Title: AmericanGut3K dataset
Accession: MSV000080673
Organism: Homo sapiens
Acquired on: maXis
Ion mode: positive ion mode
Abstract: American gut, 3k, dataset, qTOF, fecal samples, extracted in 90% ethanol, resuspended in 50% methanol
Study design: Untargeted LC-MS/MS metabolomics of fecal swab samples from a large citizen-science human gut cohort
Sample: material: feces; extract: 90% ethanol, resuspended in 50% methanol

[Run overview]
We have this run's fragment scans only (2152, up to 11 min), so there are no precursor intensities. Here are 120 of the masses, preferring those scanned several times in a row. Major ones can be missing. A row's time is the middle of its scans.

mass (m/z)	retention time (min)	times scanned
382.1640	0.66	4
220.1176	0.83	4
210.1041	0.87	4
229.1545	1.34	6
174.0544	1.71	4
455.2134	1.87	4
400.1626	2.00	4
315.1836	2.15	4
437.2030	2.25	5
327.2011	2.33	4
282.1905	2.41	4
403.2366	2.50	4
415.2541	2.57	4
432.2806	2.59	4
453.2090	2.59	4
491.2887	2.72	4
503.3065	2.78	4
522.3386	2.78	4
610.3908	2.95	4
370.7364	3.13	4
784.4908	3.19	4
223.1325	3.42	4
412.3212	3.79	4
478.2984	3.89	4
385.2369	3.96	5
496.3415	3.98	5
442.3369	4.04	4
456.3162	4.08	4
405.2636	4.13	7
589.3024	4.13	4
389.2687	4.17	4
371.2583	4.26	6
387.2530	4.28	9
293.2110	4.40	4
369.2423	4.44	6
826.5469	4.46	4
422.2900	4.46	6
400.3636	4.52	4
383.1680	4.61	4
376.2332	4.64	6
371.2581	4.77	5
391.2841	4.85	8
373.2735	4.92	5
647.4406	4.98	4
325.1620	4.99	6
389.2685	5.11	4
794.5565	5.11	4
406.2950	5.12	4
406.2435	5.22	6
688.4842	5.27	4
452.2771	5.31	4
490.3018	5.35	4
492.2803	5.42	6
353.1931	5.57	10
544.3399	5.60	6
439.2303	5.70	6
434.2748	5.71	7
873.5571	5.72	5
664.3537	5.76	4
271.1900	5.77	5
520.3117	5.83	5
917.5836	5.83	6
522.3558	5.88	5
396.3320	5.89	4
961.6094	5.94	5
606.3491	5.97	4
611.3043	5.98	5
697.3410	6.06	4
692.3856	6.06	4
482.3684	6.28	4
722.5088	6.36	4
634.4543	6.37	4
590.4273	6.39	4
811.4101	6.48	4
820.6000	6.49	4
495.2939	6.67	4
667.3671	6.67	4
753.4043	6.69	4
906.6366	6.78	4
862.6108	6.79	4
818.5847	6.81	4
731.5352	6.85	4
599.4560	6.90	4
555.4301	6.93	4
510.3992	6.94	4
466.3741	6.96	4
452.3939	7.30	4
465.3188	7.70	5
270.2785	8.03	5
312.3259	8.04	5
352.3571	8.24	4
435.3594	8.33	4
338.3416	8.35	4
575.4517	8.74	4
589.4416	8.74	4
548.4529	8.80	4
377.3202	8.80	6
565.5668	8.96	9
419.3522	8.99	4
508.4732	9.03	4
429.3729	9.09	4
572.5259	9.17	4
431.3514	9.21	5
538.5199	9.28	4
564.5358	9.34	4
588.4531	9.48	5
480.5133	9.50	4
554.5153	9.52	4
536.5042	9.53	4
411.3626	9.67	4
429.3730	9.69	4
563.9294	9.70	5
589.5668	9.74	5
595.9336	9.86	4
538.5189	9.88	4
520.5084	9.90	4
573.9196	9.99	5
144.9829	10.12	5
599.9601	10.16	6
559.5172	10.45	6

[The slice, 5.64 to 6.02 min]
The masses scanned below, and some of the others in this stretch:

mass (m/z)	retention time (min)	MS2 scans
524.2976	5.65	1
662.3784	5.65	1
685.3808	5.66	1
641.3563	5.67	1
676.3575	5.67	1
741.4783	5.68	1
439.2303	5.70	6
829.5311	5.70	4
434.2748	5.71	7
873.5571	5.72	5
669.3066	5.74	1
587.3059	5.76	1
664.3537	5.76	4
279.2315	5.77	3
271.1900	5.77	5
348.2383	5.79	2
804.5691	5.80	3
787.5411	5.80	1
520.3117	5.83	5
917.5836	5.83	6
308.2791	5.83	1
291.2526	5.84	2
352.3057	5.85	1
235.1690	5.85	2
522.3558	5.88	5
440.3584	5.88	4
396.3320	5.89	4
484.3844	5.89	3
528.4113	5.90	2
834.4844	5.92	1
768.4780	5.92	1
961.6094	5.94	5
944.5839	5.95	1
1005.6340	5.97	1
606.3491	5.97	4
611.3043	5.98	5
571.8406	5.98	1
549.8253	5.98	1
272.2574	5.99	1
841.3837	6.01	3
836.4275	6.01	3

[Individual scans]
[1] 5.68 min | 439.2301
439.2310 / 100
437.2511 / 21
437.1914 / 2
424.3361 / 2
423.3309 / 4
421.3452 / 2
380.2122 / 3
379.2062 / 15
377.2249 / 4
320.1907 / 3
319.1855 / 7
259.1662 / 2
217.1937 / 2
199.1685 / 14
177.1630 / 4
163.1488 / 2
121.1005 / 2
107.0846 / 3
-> Likely formula C21H36O8 ([M+Na]+, ion C21H36NaO8+). Confidence 0.94. Likely class: Carboxylic acids and derivatives.
Peak assignments:
  439.2310: C21H36NaO8+ (precursor)
  379.2062: C19H32NaO6+
  319.1855: C17H28NaO4+
  259.1662: C15H24NaO2+
  217.1937: C16H25+
  199.1685: C12H23O2+
  177.1630: C13H21+
  163.1488: C12H19+
  121.1005: C9H13+
  107.0846: C8H11+

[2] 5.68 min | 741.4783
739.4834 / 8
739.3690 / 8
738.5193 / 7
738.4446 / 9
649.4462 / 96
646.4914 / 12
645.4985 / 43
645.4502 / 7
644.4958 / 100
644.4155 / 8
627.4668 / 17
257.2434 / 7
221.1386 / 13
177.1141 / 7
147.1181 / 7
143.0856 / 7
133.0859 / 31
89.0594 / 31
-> By mass alone: 143.0856 C11H11+, 133.0859 C6H13O3+, 89.0594 C4H9O2+. Often a marker: 133.0859 (polyethylene glycol unit), 89.0594 (polyethylene glycol unit); isomers are possible. Formula: undetermined. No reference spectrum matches.

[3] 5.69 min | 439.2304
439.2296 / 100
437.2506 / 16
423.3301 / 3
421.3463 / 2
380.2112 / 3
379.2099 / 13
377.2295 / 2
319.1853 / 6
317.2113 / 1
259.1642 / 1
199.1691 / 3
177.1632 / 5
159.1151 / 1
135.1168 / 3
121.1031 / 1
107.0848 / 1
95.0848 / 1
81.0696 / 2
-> Likely formula C21H36O8 ([M+Na]+, ion C21H36NaO8+). Confidence 0.95. Likely class: Carboxylic acids and derivatives.
Peak assignments:
  439.2296: C21H36NaO8+ (precursor)
  377.2295: C20H34NaO5+
  319.1853: C17H28NaO4+
  317.2113: C20H29O3+
  199.1691: C12H23O2+
  177.1632: C13H21+
  135.1168: C10H15+
  107.0848: C8H11+
  95.0848: C7H11+
  81.0696: C6H9+

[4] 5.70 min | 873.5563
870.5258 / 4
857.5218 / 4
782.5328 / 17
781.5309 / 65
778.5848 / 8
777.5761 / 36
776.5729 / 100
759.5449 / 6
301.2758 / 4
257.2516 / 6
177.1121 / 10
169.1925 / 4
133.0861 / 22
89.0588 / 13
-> By mass alone: 133.0861 C6H13O3+, 89.0588 C4H9O2+. Often a marker: 133.0861 (polyethylene glycol unit); isomers are possible. Formula: undetermined. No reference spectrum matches.

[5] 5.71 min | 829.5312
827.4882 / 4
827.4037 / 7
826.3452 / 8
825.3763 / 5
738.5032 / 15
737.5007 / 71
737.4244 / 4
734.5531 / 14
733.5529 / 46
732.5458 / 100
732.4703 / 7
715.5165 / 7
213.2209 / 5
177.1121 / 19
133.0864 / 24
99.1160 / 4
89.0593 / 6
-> By mass alone: 133.0864 C6H13O3+, 89.0593 C4H9O2+. Often a marker: 133.0864 (polyethylene glycol unit); isomers are possible. Formula: undetermined. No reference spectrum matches.

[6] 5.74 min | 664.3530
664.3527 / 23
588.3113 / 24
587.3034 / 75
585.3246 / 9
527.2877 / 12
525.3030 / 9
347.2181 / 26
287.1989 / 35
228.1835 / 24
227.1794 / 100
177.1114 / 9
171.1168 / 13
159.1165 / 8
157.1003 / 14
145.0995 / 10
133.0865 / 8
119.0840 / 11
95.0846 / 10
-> Best ion formula, uncertain: C31H54NO14+. This ion alone may not settle the call. Confidence 0.78.
Peak assignments:
  664.3527: C31H54NO14+ (precursor)
  588.3113: C29H48O12+•
  587.3034: C29H47O12+
  585.3246: C30H49O11+
  527.2877: C30H41NO7+•
  525.3030: C28H45O9+
  287.1989: C19H27O2+
  227.1794: C17H23+
  171.1168: C13H15+
  159.1165: C12H15+
  157.1003: C12H13+
  133.0865: C6H13O3+
  95.0846: C7H11+

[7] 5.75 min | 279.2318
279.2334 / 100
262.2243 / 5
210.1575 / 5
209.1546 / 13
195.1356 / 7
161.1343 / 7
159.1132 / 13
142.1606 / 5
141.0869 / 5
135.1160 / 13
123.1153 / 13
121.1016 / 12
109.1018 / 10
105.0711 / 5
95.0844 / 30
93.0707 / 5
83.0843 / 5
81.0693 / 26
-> By mass alone: 135.1160 C10H15+, 121.1016 C9H13+, 109.1018 C8H13+, 93.0707 C7H9+, 81.0693 C6H9+. Formula: undetermined. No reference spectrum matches.

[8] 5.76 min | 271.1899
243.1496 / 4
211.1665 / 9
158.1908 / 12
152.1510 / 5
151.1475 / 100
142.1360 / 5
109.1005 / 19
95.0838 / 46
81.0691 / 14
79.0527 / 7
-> Ion formula C15H27O4+; adduct and structure open. A better scan would help confirm this. Confidence 0.94.
Structure candidates for C15H26O4 [M+H]+, most likely first:
  methyl 2-acetyloxy-1-hexylcyclopentane-1-carboxylate, CCCCCCC1(C(=O)OC)CCCC1OC(C)=O (0.10)
  CC(=O)OCCC1C(C)(C)CCCC1(C)OC(C)=O (0.06)
  COC(=O)CCC1(C)C(C(=O)OC)CCC(C)C1C (0.04)
  not listed (0.80)
Peak assignments:
  151.1475: C11H19+
  109.1005: C8H13+
  81.0691: C6H9+

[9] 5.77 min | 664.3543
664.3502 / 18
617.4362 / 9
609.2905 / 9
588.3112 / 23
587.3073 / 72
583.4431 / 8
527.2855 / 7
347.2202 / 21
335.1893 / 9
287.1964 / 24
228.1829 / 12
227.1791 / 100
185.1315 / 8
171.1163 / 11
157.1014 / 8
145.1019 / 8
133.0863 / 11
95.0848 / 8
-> Best ion formula, uncertain: C31H54NO14+. This ion alone may not settle the call. Confidence 0.78.
Peak assignments:
  664.3502: C31H54NO14+ (precursor)
  587.3073: C29H47O12+
  527.2855: C27H43O10+
  347.2202: C21H31O4+
  227.1791: C17H23+
  185.1315: C14H17+
  171.1163: C13H15+
  157.1014: C12H13+
  145.1019: C11H13+
  133.0863: C6H13O3+
  95.0848: C7H11+

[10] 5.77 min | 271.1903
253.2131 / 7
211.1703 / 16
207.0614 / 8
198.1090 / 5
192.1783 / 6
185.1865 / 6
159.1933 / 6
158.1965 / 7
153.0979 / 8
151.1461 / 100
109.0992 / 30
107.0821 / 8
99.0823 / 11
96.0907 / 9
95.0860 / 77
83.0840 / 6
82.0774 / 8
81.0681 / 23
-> Ion formula C15H27O4+; adduct and structure open. A better scan would help confirm this.

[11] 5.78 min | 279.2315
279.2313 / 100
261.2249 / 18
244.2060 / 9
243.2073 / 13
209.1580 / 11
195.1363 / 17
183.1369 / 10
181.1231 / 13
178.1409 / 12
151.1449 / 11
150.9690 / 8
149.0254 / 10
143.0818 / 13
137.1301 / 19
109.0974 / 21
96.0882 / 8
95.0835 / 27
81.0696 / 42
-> Ion formula C18H31O2+; adduct and structure open.

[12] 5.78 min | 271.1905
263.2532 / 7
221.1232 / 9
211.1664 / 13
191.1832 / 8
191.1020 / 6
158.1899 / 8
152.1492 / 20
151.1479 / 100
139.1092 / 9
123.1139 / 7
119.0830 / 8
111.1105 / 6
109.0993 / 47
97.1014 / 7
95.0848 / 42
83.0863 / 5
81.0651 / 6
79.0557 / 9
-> Ion formula C15H27O4+; adduct and structure open. A better scan would help confirm this. Confidence 0.94.
Structure candidates for C15H26O4 [M+H]+, most likely first:
  methyl 2-acetyloxy-1-hexylcyclopentane-1-carboxylate, CCCCCCC1(C(=O)OC)CCCC1OC(C)=O (0.10)
  CC(=O)OCCC1C(C)(C)CCCC1(C)OC(C)=O (0.06)
  COC(=O)CCC1(C)C(C(=O)OC)CCC(C)C1C (0.04)
  not listed (0.80)
Peak assignments:
  151.1479: C11H19+
  97.1014: C7H13+
  95.0848: C7H11+
  83.0863: C6H11+

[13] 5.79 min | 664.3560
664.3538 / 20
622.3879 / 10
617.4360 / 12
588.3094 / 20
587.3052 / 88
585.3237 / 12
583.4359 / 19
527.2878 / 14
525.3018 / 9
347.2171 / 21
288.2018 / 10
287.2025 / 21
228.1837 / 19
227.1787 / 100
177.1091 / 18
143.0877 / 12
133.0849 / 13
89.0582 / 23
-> Best ion formula, uncertain: C31H54NO14+. This ion alone may not settle the call. Confidence 0.65.
Peak assignments:
  664.3538: C31H54NO14+ (precursor)
  587.3052: C29H47O12+
  585.3237: C30H49O11+
  527.2878: C30H41NO7+•
  525.3018: C28H45O9+
  227.1787: C17H23+
  133.0849: C6H13O3+

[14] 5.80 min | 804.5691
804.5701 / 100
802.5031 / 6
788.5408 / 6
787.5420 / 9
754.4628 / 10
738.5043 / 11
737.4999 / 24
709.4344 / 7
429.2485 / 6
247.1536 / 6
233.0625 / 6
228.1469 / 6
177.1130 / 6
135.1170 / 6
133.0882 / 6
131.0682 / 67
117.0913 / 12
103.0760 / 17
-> Precursor loses NH3 to 787.5420. By mass alone: 135.1170 C10H15+, 117.0913 C6H13O2+, 103.0760 C5H11O2+. Formula: undetermined. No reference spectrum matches.

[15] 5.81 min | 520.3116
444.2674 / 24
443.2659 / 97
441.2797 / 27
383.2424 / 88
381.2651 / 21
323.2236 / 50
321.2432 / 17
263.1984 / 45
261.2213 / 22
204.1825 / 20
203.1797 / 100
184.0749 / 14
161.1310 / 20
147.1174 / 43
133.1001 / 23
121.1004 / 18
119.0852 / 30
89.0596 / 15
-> Best ion formula, uncertain: C25H46NO10+. A better scan would help confirm this. Confidence 0.79.
Peak assignments:
  443.2659: C23H39O8+
  383.2424: C21H35O6+
  381.2651: C22H37O5+
  323.2236: C22H29NO+•
  321.2432: C20H33O3+
  263.1984: C17H27O2+
  261.2213: C18H29O+
  203.1797: C15H23+
  184.0749: C12H10NO+
  147.1174: C11H15+
  133.1001: C10H13+
  121.1004: C9H13+
  119.0852: C9H11+
  89.0596: C4H9O2+

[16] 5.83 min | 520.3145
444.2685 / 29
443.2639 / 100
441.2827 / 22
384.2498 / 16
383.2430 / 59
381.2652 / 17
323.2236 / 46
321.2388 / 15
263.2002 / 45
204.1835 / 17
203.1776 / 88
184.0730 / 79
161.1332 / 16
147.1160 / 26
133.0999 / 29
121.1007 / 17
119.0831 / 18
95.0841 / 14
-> By mass alone: 147.1160 C11H15+, 121.1007 C9H13+. Formula: undetermined. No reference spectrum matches.

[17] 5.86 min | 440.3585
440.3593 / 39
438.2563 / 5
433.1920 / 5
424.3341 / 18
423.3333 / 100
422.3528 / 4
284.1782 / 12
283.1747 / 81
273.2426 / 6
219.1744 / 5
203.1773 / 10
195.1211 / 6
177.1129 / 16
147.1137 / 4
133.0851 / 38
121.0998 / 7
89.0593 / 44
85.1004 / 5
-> Tentatively CCCCCCCCCCOCCOCCOCCOCCOCCOCCO or a related isomer (C22H46O7, [M+NH4]+). Confidence 0.61. Likely class: Organooxygen compounds.
Peak assignments:
  440.3593: C22H50NO7+ (precursor)
  423.3333: C22H47O7+
  283.1747: C12H27O7+
  219.1744: C15H23O+
  195.1211: C8H19O5+
  133.0851: C6H13O3+
  89.0593: C4H9O2+
  85.1004: C6H13+

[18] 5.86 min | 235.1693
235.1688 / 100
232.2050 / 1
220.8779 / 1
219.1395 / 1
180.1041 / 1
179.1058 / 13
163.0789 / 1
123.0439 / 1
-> Likely 3,5-Ditert-butyl-4-hydroxybenzaldehyde, CC(C)(C)c1cc(C=O)cc(C(C)(C)C)c1O (C15H22O2, [M+H]+). A better scan would help confirm this. Confidence 0.74.
Structure candidates for C15H22O2 [M+H]+, most likely first:
  3,5-Ditert-butyl-4-hydroxybenzaldehyde, CC(C)(C)c1cc(C=O)cc(C(C)(C)C)c1O (0.74)
  3,5-Di-tert-butylsalicylaldehyde, CC(C)(C)c1cc(C=O)c(O)c(C(C)(C)C)c1 (0.11)
  not listed (0.15)
Peak assignments:
  235.1688: C15H23O2+ (precursor)
  179.1058: C11H15O2+ from *c1cc(C=O)cc(C(C)(C)C)c1O
  123.0439: C7H7O2+

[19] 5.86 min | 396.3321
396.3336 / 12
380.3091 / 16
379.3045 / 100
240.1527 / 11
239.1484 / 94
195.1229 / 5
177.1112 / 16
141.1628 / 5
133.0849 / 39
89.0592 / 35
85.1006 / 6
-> Tentatively 2-[2-[2-[2-(2-decoxyethoxy)ethoxy]ethoxy]ethoxy]ethanol, CCCCCCCCCCOCCOCCOCCOCCOCCO or a related isomer (C20H42O6, [M+NH4]+). Confidence 0.55. Likely class: Organooxygen compounds.
Peak assignments:
  396.3336: C20H46NO6+ (precursor)
  379.3045: C20H43O6+
  239.1484: C10H23O6+
  195.1229: C8H19O5+
  141.1628: C10H21+
  133.0849: C6H13O3+
  89.0592: C4H9O2+
  85.1006: C6H13+

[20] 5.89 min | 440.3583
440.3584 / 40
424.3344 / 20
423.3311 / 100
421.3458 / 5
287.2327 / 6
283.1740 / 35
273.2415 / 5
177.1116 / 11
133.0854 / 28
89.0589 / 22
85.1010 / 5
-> Tentatively CCCCCCCCCCOCCOCCOCCOCCOCCOCCO or a related isomer (C22H46O7, [M+NH4]+). Confidence 0.61. Likely class: Organooxygen compounds.
Peak assignments:
  440.3584: C22H50NO7+ (precursor)
  423.3311: C22H47O7+
  283.1740: C12H27O7+
  133.0854: C6H13O3+
  89.0589: C4H9O2+
  85.1010: C6H13+

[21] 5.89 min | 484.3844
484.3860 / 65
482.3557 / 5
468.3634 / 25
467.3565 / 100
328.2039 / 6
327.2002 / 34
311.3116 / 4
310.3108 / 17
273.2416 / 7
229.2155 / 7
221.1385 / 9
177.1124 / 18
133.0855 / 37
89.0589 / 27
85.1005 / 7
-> Tentatively CCCCCCCCCCOCCOCCOCCOCCOCCOCCOCCO or a related isomer (C24H50O8, [M+NH4]+). Confidence 0.57. Likely class: Organooxygen compounds.
Peak assignments:
  484.3860: C24H54NO8+ (precursor)
  467.3565: C24H51O8+
  327.2002: C14H31O8+
  229.2155: C14H29O2+
  221.1385: C10H21O5+
  133.0855: C6H13O3+
  89.0589: C4H9O2+
  85.1005: C6H13+

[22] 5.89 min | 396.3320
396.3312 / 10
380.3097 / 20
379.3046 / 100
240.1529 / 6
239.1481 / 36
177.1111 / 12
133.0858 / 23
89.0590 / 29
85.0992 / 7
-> Tentatively 2-[2-[2-[2-(2-decoxyethoxy)ethoxy]ethoxy]ethoxy]ethanol, CCCCCCCCCCOCCOCCOCCOCCOCCO or a related isomer (C20H42O6, [M+NH4]+). Confidence 0.53. Likely class: Organooxygen compounds.
Peak assignments:
  396.3312: C20H46NO6+ (precursor)
  379.3046: C20H43O6+
  239.1481: C10H23O6+
  133.0858: C6H13O3+
  89.0590: C4H9O2+

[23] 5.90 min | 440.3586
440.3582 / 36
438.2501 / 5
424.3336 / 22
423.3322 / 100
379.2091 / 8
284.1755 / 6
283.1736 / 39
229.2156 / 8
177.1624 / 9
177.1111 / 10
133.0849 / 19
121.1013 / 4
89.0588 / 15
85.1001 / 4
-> Tentatively CCCCCCCCCCOCCOCCOCCOCCOCCOCCO or a related isomer (C22H46O7, [M+NH4]+). Confidence 0.61. Likely class: Organooxygen compounds.
Peak assignments:
  440.3582: C22H50NO7+ (precursor)
  423.3322: C22H47O7+
  283.1736: C12H27O7+
  229.2156: C14H29O2+
  177.1624: C13H21+
  133.0849: C6H13O3+
  121.1013: C9H13+
  89.0588: C4H9O2+
  85.1001: C6H13+

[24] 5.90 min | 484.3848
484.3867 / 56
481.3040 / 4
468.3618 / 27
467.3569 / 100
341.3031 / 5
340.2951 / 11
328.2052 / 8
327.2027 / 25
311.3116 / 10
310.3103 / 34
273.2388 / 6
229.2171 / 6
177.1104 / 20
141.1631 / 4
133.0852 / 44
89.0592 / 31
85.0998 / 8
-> Tentatively CCCCCCCCCCOCCOCCOCCOCCOCCOCCOCCO or a related isomer (C24H50O8, [M+NH4]+). Confidence 0.56. Likely class: Organooxygen compounds.
Peak assignments:
  484.3867: C24H54NO8+ (precursor)
  467.3569: C24H51O8+
  341.3031: C21H41O3+
  327.2027: C14H31O8+
  229.2171: C14H29O2+
  141.1631: C10H21+
  133.0852: C6H13O3+
  89.0592: C4H9O2+

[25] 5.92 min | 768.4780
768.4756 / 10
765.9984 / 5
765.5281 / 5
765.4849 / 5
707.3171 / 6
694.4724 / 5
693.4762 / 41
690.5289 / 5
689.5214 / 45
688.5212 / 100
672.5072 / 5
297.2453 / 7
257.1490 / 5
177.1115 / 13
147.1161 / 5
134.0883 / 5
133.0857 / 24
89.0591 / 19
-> Precursor loses SO3 to 688.5212. By mass alone: 89.0591 C4H9O2+. Often a marker: 89.0591 (polyethylene glycol unit); isomers are possible. Formula: undetermined. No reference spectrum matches.

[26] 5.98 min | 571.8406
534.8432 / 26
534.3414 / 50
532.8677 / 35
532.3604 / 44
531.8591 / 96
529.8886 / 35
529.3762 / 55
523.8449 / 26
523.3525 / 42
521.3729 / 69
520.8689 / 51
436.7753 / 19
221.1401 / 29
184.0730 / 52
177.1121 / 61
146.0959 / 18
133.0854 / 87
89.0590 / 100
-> By mass alone: 146.0959 C10H12N+, 89.0590 C4H9O2+. Often a marker: 89.0590 (polyethylene glycol unit); isomers are possible. Formula: undetermined. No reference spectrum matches.

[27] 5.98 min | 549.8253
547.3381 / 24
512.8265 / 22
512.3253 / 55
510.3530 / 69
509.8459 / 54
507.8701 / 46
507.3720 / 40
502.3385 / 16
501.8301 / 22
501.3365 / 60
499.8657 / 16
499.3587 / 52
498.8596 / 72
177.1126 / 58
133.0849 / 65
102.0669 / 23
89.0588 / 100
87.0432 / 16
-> By mass alone: 89.0588 C4H9O2+, 87.0432 C4H7O2+. Often a marker: 89.0588 (polyethylene glycol unit); isomers are possible. Formula: undetermined. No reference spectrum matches.

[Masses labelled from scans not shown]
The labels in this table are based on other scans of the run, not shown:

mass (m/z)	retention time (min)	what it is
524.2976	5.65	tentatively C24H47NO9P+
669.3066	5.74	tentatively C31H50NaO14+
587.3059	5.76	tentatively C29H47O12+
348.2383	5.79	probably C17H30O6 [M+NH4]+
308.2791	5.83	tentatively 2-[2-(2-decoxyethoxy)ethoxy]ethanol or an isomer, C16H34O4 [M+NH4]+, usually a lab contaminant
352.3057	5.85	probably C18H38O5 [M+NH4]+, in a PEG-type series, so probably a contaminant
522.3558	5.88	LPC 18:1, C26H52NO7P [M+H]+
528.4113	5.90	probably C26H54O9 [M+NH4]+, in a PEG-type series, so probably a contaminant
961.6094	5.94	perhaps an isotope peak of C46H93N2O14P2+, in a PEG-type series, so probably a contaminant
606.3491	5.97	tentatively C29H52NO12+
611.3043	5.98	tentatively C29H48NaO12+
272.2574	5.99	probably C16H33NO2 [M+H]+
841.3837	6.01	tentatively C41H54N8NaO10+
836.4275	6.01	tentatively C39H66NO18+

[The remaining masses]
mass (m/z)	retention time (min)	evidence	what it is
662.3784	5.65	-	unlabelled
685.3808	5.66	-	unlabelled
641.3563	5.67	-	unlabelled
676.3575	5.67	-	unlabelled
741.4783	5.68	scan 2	unlabelled
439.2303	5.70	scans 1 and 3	probably C21H36O8 [M+Na]+
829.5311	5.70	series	likely a PEG-type polymer or detergent, in a series 44.026 Da apart in neutral mass
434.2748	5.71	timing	probably [M+NH4]+ of the molecule that gives 439.2303 (C21H36O8)
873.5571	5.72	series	likely a PEG-type polymer or detergent, in a series 44.026 Da apart in neutral mass
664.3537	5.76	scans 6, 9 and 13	tentatively C31H54NO14+
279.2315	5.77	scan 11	probably C18H31O2+
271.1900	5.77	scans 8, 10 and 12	probably C15H27O4+
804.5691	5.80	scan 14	unlabelled
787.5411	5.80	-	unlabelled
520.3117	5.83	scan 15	tentatively C25H46NO10+
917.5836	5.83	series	likely a PEG-type polymer or detergent, in a series 44.026 Da apart in neutral mass
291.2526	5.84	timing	probably [M+H]+ of the molecule that gives 308.2791 (tentatively 2-[2-(2-decoxyethoxy)ethoxy]ethanol or an isomer), usually a lab contaminant
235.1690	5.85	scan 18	likely 3,5-Ditert-butyl-4-hydroxybenzaldehyde, C15H22O2 [M+H]+, usually a lab contaminant
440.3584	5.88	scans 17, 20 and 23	tentatively CCCCCCCCCCOCCOCCOCCOCCOCCOCCO or an isomer, C22H46O7 [M+NH4]+, usually a lab contaminant
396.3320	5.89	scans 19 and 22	tentatively 2-[2-[2-[2-(2-decoxyethoxy)ethoxy]ethoxy]ethoxy]ethanol or an isomer, C20H42O6 [M+NH4]+, usually a lab contaminant
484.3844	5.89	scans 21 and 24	tentatively CCCCCCCCCCOCCOCCOCCOCCOCCOCCOCCO or an isomer, C24H50O8 [M+NH4]+, usually a lab contaminant
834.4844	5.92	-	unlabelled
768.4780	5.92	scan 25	unlabelled
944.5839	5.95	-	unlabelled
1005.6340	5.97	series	likely a PEG-type polymer or detergent, in a series 44.026 Da apart in neutral mass
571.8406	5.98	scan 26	unlabelled
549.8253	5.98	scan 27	unlabelled

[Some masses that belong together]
- At 5.70 min, 2 masses probably come from one molecule, C21H36O8: 439.2303 [M+Na]+ and 434.2748 [M+NH4]+.
- At 5.83 min, 2 masses probably come from one molecule, tentatively 2-[2-(2-decoxyethoxy)ethoxy]ethanol or an isomer (C16H34O4), usually a lab contaminant: 308.2791 [M+NH4]+ and 291.2526 [M+H]+.